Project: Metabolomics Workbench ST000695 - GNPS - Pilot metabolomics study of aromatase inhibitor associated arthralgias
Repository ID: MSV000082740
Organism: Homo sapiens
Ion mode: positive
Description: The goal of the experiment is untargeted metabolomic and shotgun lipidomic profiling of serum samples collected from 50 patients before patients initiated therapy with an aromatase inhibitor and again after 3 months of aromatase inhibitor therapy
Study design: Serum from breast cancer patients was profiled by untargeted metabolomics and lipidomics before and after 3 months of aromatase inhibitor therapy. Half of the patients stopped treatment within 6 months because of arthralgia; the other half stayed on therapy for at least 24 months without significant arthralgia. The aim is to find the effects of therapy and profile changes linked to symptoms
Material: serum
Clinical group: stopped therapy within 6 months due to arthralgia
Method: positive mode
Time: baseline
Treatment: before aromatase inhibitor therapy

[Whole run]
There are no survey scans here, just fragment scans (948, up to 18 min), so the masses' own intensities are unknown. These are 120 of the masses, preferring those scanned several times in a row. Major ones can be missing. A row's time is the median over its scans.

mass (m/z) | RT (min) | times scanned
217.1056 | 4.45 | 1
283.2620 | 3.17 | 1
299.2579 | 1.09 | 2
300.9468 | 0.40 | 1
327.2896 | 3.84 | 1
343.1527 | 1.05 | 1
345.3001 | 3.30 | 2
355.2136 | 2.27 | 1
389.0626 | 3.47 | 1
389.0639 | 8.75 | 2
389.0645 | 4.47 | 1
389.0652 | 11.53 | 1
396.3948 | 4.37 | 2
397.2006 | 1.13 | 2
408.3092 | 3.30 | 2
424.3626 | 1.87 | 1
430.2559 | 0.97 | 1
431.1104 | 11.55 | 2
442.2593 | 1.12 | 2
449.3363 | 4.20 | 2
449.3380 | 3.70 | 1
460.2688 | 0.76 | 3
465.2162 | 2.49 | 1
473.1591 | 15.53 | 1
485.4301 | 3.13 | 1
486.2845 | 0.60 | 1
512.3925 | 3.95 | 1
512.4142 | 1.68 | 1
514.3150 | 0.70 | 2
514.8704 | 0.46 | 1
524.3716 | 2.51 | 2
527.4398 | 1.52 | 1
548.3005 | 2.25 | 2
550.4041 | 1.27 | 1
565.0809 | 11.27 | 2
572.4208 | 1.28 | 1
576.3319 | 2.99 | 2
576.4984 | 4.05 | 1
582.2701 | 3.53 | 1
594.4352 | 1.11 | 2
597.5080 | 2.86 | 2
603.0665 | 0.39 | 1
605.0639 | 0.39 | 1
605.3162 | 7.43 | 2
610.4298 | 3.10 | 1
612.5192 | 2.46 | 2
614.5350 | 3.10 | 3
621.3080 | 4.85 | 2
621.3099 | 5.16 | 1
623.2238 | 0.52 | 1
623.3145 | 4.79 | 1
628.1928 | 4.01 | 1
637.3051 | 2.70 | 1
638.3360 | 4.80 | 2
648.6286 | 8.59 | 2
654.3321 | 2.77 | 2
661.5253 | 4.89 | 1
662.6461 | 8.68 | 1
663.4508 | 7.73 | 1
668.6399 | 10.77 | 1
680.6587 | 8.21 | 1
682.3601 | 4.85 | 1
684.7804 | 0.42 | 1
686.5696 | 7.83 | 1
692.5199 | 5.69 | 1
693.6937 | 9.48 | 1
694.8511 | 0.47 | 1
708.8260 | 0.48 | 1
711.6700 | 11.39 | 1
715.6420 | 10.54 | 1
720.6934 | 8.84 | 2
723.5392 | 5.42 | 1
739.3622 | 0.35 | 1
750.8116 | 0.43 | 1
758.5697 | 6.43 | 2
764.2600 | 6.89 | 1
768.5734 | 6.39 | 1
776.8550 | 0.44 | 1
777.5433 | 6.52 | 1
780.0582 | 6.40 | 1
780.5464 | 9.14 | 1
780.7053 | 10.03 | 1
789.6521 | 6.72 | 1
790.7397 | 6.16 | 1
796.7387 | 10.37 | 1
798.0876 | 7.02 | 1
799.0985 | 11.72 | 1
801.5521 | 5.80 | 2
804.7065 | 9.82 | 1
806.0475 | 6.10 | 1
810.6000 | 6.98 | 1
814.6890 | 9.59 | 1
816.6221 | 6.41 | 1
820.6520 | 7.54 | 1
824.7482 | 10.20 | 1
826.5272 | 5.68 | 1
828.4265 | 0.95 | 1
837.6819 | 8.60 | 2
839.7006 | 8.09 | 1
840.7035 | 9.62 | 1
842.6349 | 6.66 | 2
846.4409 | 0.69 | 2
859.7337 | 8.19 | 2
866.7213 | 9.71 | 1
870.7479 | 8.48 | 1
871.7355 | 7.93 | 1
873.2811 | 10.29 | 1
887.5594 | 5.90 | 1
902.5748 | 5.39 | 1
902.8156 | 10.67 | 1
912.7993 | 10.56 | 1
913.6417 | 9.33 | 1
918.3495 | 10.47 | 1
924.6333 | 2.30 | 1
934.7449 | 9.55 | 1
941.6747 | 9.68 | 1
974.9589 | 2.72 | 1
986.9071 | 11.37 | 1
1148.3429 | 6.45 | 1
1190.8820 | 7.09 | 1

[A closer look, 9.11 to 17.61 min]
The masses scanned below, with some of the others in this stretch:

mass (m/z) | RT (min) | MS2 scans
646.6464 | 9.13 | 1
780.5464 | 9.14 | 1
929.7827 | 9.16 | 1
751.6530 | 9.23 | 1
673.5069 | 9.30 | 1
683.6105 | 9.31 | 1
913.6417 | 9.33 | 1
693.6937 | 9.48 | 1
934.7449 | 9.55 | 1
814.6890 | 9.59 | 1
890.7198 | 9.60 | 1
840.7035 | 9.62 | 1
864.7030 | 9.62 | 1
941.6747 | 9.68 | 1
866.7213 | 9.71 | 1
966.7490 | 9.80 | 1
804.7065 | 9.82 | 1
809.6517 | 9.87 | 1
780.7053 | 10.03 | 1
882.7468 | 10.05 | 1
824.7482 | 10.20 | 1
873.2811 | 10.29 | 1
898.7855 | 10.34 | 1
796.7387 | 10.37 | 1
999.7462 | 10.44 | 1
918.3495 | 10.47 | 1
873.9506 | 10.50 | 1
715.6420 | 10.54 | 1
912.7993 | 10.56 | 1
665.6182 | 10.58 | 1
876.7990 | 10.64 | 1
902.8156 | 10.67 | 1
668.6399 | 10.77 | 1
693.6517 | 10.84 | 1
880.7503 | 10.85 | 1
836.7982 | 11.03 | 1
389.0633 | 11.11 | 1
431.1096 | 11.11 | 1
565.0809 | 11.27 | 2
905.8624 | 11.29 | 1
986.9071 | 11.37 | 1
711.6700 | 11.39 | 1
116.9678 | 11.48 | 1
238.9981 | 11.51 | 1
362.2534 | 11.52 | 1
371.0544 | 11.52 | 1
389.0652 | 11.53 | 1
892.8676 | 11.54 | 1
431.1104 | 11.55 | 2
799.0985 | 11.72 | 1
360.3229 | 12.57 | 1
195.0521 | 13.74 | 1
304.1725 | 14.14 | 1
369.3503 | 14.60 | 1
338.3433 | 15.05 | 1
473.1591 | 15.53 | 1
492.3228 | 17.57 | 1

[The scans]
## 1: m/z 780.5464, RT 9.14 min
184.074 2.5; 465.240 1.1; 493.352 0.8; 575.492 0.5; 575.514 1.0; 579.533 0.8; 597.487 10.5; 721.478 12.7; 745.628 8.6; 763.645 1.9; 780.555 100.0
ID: Precursor loses C3H9N to 721.478. A weak lead: PC 36:5, C44H78NO8P, [M+H]+. This scan alone may not settle the call.

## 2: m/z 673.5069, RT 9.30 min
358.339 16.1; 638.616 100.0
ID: Likely inorganic or metal-containing ion. This scan alone may not settle the call.

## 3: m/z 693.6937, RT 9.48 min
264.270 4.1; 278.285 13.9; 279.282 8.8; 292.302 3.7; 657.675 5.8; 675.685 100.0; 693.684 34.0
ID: Precursor loses H2O to 675.685. Ranked ion formulas (unconfirmed): C43H89N4O2+, score 0.65. Top candidate: [M+H]+ of C43H88N4O2. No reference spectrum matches.

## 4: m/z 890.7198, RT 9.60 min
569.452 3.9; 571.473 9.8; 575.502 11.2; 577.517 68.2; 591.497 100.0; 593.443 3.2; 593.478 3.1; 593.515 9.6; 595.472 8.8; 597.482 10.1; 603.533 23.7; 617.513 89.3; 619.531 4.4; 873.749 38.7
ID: Ion formula probably C57H96NO6+.

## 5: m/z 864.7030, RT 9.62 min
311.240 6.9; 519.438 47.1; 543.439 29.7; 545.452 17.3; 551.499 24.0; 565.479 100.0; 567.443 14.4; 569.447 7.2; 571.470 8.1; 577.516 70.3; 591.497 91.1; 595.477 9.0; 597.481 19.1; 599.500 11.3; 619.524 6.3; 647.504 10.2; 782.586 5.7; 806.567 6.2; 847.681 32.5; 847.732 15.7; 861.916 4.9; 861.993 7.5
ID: Precursor loses NH3 to 847.681. Ion formula C55H94NO6+; adduct and structure open. Likely class: Glycerolipids.

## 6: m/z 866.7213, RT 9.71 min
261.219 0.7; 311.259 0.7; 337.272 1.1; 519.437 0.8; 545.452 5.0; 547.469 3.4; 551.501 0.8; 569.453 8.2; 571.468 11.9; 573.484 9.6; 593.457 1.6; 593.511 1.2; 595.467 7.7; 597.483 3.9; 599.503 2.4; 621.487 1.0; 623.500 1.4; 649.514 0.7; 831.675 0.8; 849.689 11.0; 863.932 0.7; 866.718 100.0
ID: Ion formula C55H96NO6+; adduct and structure open. This scan alone may not settle the call.

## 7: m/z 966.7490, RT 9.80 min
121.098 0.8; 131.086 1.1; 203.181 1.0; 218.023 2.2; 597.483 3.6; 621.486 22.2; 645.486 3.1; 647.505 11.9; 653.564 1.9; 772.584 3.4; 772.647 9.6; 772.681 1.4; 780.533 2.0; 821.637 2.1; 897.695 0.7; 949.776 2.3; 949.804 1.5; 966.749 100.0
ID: Ion formula probably C63H100NO6+. Likely class: Glycerolipids.

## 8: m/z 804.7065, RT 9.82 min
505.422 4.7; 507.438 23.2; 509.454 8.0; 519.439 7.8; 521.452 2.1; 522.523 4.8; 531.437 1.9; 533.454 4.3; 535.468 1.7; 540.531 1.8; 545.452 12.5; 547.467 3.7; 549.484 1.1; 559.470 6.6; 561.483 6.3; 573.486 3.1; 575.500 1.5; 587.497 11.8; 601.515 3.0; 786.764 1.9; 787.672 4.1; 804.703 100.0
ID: Ion formula C50H94NO6+; adduct and structure open. This scan alone may not settle the call.

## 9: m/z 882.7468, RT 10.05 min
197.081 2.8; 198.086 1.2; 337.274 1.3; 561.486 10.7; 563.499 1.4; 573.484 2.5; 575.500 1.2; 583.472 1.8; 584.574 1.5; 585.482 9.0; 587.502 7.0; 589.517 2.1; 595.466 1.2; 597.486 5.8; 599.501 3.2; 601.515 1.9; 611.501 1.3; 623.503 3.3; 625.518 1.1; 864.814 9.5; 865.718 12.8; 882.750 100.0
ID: Ion formula C56H100NO6+; adduct and structure open. Likely class: Glycerolipids.

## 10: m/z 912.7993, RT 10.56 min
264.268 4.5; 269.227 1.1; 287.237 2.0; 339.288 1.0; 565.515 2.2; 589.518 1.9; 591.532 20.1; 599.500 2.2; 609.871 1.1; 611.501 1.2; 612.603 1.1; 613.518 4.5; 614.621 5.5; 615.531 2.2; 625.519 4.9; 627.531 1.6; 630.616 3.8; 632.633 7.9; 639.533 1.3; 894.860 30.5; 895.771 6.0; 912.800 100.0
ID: Ion formula C58H106NO6+; adduct and structure open. Likely class: Glycerolipids.

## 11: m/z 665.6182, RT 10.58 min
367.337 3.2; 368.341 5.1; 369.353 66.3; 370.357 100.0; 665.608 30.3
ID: Ion formula C46H81O2+; adduct and structure open.

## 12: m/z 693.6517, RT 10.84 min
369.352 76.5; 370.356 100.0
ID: Ion formula probably C48H85O2+.

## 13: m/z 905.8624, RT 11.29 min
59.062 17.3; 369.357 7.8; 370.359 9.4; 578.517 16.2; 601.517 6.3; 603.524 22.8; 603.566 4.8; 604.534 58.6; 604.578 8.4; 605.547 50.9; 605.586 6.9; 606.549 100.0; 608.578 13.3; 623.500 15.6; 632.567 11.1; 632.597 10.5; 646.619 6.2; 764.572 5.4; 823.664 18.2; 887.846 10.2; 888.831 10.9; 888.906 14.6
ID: Ion formula probably C57H113N2O5+. Another ion of the same compound would help confirm this.

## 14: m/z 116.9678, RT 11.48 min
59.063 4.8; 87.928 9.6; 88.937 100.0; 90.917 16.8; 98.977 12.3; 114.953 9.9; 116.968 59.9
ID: Likely inorganic or metal-containing ion.

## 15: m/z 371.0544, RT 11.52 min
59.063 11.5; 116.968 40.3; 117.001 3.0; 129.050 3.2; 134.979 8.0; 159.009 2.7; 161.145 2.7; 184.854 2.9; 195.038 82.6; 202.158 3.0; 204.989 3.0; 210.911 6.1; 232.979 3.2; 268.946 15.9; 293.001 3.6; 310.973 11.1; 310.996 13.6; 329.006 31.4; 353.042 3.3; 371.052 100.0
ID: Likely metal adduct ion.

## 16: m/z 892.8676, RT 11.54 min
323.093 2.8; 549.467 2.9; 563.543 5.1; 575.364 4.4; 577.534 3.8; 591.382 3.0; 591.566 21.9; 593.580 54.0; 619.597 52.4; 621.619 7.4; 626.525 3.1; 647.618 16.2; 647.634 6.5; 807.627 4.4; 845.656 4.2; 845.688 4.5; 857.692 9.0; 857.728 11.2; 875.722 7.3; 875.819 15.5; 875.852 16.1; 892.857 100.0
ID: Ion formula C57H114NO5+; adduct and structure open. This scan alone may not settle the call.

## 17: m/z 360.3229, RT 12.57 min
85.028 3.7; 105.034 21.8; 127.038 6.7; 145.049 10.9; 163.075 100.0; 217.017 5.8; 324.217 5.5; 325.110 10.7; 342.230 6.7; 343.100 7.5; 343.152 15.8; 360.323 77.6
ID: Ion formula C22H43NNaO+; adduct and structure open. Another ion of the same compound would help confirm this.

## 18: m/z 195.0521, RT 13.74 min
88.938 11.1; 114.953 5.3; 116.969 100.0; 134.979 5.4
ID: Likely inorganic or metal-containing ion.

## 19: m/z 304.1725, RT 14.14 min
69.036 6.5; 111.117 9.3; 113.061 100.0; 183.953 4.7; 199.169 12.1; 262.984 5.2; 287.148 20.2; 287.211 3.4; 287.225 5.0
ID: Precursor loses NH3 to 287.148. Tentatively C=C(C)C(=O)OCCOCCOCCOC(=O)C(=C)C or a related isomer (C14H22O6, [M+NH4]+). Likely class: Carboxylic acids and derivatives.
Structure candidates for C14H22O6 [M+NH4]+, most likely first:
C=C(C)C(=O)OCCOCCOCCOC(=O)C(=C)C: 0.46
other: 0.54

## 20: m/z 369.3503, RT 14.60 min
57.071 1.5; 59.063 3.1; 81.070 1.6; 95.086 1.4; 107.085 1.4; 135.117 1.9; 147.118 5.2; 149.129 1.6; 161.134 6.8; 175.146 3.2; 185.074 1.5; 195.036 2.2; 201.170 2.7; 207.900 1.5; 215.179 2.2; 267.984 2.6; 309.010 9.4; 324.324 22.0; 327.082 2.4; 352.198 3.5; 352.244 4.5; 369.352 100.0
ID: Ion formula probably C27H45+. The call may need more than this one scan.

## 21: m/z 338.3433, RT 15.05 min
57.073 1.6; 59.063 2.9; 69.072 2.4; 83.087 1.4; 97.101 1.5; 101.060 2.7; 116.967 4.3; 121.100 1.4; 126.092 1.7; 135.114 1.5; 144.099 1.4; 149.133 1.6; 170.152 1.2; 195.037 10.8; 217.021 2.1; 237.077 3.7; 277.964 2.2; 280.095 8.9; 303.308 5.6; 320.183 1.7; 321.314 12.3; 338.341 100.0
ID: Precursor loses H2O + NH3 to 303.308. Likely the lipid FA 22:1 amide (C22H43NO, [M+H]+).

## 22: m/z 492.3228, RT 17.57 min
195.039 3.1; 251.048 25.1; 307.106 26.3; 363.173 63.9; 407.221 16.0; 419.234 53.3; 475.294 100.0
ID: C28H47NO4P+; most likely C28H43O4P as [M+NH4]+. No structure assigned. Likely class: Organic phosphoric acids and derivatives.
Structure candidates for C28H43O4P [M+NH4]+, most likely first:
bis(2,4-ditert-butylphenyl) hydrogen phosphate, CC(C)(C)c1ccc(OP(=O)(O)Oc2ccc(C(C)(C)C)cc2C(C)(C)C)c(C(C)(C)C)c1: 0.43
other: 0.57

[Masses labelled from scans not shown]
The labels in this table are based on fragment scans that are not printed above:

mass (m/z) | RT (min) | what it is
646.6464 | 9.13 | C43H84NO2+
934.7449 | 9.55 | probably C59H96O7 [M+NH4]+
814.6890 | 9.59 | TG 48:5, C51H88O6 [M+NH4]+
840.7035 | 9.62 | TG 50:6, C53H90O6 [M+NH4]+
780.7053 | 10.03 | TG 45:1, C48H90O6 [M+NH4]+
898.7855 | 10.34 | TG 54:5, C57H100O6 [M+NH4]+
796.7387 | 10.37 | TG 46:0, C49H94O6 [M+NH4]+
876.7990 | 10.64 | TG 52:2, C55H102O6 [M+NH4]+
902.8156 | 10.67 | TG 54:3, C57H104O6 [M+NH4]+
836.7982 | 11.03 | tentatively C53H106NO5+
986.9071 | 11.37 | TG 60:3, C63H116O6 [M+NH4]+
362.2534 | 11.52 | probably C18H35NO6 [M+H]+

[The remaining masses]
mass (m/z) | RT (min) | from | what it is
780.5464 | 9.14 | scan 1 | tentatively PC 36:5, C44H78NO8P [M+H]+
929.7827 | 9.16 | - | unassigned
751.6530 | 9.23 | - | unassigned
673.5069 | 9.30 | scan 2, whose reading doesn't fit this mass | unassigned
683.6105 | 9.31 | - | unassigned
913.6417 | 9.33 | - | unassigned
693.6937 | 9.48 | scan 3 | unassigned
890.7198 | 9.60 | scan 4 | tentatively C57H96NO6+
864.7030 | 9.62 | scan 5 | C55H94NO6+
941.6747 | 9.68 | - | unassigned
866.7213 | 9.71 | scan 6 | probably C55H96NO6+
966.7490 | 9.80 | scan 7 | tentatively C63H100NO6+
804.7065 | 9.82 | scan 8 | probably C50H94NO6+
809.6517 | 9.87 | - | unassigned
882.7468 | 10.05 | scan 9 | C56H100NO6+
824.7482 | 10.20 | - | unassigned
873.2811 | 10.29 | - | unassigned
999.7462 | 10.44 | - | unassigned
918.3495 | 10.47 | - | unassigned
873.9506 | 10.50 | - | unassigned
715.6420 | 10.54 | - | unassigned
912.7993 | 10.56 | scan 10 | C58H106NO6+
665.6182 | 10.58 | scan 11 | probably C46H81O2+
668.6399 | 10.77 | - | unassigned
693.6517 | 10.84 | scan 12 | tentatively C48H85O2+
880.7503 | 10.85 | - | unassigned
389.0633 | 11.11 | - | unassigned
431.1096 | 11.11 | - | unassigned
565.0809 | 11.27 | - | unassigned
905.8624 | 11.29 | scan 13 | tentatively C57H113N2O5+
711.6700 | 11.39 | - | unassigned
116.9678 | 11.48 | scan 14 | probably an inorganic or metal-containing ion
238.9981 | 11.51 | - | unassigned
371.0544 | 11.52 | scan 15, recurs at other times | probably a metal adduct ion (perhaps background, or a peak's tail)
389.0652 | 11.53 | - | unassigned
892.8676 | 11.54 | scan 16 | probably C57H114NO5+
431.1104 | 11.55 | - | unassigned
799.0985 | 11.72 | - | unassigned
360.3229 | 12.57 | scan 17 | probably C22H43NNaO+
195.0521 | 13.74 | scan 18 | probably an inorganic or metal-containing ion
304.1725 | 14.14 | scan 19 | tentatively C=C(C)C(=O)OCCOCCOCCOC(=O)C(=C)C or an isomer, C14H22O6 [M+NH4]+, usually a lab contaminant
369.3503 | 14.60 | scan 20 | tentatively C27H45+
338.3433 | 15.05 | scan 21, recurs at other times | likely FA 22:1 amide, C22H43NO [M+H]+, usually a lab contaminant (perhaps background, or a peak's tail)
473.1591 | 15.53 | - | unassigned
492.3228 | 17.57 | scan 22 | probably C28H43O4P [M+NH4]+